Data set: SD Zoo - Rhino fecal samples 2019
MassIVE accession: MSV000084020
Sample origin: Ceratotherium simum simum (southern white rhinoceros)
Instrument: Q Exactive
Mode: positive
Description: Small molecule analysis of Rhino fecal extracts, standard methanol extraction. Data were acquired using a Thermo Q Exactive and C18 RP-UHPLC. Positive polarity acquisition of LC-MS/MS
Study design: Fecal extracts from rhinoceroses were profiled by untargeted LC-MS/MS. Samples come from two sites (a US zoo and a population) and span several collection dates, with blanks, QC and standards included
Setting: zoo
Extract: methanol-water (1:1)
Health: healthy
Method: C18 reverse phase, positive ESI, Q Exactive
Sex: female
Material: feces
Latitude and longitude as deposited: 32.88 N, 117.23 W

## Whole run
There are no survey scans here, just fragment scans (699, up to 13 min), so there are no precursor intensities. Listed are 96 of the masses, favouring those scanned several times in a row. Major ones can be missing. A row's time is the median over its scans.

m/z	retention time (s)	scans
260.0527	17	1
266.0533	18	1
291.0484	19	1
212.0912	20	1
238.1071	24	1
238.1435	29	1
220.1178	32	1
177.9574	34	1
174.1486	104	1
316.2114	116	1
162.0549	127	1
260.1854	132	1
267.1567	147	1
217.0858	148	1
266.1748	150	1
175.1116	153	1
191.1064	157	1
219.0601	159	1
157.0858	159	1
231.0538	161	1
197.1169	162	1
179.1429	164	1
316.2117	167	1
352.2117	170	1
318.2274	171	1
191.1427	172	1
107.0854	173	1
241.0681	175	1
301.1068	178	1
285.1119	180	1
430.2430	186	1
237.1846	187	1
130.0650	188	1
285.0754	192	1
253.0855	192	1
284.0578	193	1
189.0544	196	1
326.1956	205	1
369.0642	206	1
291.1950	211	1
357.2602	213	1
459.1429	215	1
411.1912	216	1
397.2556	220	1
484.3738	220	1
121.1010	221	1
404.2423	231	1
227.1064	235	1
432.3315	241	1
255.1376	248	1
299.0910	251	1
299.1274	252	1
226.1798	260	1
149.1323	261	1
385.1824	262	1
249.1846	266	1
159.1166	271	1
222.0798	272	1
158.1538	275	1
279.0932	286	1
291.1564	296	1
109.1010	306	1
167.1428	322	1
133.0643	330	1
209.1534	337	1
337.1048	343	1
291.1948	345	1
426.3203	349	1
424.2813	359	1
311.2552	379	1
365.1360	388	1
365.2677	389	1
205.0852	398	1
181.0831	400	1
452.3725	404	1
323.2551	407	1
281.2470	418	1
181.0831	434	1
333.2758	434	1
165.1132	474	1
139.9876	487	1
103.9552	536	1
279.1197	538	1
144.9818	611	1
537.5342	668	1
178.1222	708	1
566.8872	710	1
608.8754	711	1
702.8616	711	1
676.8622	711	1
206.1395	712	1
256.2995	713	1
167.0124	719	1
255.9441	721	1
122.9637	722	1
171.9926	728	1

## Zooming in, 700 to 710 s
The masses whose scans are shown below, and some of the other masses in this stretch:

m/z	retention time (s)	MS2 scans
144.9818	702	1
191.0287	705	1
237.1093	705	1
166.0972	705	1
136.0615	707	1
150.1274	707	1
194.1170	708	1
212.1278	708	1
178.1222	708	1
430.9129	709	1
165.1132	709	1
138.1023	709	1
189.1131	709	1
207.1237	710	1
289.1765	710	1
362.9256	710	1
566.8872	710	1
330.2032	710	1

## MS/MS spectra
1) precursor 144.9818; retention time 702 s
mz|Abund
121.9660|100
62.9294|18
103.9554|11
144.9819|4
Likely inorganic or metal-containing ion.

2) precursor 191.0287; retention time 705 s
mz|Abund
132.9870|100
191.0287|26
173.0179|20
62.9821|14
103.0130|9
Likely inorganic or metal-containing ion.

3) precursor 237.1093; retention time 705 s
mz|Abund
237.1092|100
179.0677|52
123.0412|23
Best ion formula, uncertain: C11H18NaO4+.
Fragment ions:
  237.1092: precursor
  179.0677: C8H12NaO3+ (C3H6O lost)
  123.0412: C5H8NaO2+

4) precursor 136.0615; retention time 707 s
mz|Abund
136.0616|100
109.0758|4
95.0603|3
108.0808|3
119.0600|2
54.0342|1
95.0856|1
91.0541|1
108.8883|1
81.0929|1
Best ion formula, uncertain: C5H6N5+.

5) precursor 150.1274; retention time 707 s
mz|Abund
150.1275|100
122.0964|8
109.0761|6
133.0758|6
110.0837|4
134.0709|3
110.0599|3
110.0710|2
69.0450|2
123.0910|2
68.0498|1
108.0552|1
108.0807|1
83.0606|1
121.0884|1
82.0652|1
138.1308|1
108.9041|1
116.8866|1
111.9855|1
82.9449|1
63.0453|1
Composition C10H16N+; not identified further.

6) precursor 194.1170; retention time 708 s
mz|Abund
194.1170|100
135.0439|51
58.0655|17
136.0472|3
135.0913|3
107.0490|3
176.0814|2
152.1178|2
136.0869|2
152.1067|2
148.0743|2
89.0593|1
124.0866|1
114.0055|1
Tentatively (4-carboxyphenyl)methyl-trimethylazanium, C[N+](C)(C)Cc1ccc(C(=O)O)cc1 (C11H16NO2, [M]+).
Fragment ions:
  194.1170: precursor
  135.0439: C8H7O2+ (C3H9N lost)
  107.0490: C7H7O+ (C4H9NO lost)
  58.0655: C3H8N+
Candidates for C11H16NO2 [M]+, with the chance of each:
  (4-carboxyphenyl)methyl-trimethylazanium, C[N+](C)(C)Cc1ccc(C(=O)O)cc1, p=56%
  (3-carboxyphenyl)methyl-trimethylazanium, C[N+](C)(C)Cc1cccc(C(=O)O)c1, p=6%
  something else, p=38%

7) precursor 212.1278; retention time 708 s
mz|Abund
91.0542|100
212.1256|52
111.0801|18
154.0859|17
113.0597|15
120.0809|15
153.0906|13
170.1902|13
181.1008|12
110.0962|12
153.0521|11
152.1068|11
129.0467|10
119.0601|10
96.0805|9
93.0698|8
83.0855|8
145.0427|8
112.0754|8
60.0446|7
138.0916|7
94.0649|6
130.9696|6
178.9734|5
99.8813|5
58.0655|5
Losses from the precursor: C2H4O2 to 152.1068. Tentative formulas, best first: C11H18NO3+ 0.56. The first would be C11H17NO3 as [M+H]+. Assuming C11H18NO3+: assigned ions: 154.0859 C8H12NO2+, 153.0906 C9H13O2+, 152.1068 C9H14NO+, 138.0916 C8H12NO+, 120.0809 C8H10N+, 113.0597 C6H9O2+, 112.0754 C6H10NO+, 111.0801 C7H11O+, 110.0962 C7H12N+, 96.0805 C6H10N+, 94.0649 C6H8N+, 93.0698 C7H9+, 91.0542 C7H7+, 83.0855 C6H11+, 60.0446 C2H6NO+, 58.0655 C3H8N+. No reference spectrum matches.

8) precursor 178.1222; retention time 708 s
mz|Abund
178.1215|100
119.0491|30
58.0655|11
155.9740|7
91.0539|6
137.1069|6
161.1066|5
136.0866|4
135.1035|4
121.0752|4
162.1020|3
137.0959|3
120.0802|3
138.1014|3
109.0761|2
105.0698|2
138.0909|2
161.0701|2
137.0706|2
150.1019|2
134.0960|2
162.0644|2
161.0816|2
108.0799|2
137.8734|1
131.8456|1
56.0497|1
Ion C11H16NO+, likely [M]+ of C11H16NO; structure open.
Fragment ions:
  178.1215: precursor
  138.0909: C8H12NO+ (C3H4 lost)
  137.0959: C9H13O+ (C2H3N lost)
  135.1035: C9H13N+•
  134.0960: C9H12N+ (C2H4O lost)
  120.0802: C8H10N+ (C3H6O lost)
  119.0491: C8H7O+ (C3H9N lost)
  108.0799: C7H10N+ (C4H6O lost)
  105.0698: C8H9+ (C3H7NO lost)
  91.0539: C7H7+ (C4H9NO lost)
  58.0655: C3H8N+
  56.0497: C3H6N+
Candidates for C11H16NO [M]+, with the chance of each:
  trimethyl(phenacyl)azanium, C[N+](C)(C)CC(=O)c1ccccc1, p=15%
  (2-formylphenyl)methyl-trimethylazanium, C[N+](C)(C)Cc1ccccc1C=O, p=13%
  (4-formylphenyl)methyl-trimethylazanium, C[N+](C)(C)Cc1ccc(C=O)cc1, p=4%
  something else, p=68%

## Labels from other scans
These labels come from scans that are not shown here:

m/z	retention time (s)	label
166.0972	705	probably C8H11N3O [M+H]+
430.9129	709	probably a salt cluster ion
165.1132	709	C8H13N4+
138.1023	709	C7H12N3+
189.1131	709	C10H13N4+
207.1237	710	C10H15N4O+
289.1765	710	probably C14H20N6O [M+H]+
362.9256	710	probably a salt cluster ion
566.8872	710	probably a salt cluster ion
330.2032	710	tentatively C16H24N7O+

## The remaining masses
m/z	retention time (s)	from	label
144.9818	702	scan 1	probably an inorganic or metal-containing ion
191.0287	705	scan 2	probably an inorganic or metal-containing ion
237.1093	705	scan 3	tentatively C11H18NaO4+
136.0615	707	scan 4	tentatively C5H6N5+
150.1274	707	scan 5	probably C10H16N+
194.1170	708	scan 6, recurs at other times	tentatively (4-carboxyphenyl)methyl-trimethylazanium, C11H16NO2 [M]+, usually a lab contaminant (perhaps background, or a peak's tail)
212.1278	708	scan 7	no label
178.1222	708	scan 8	probably C11H16NO [M]+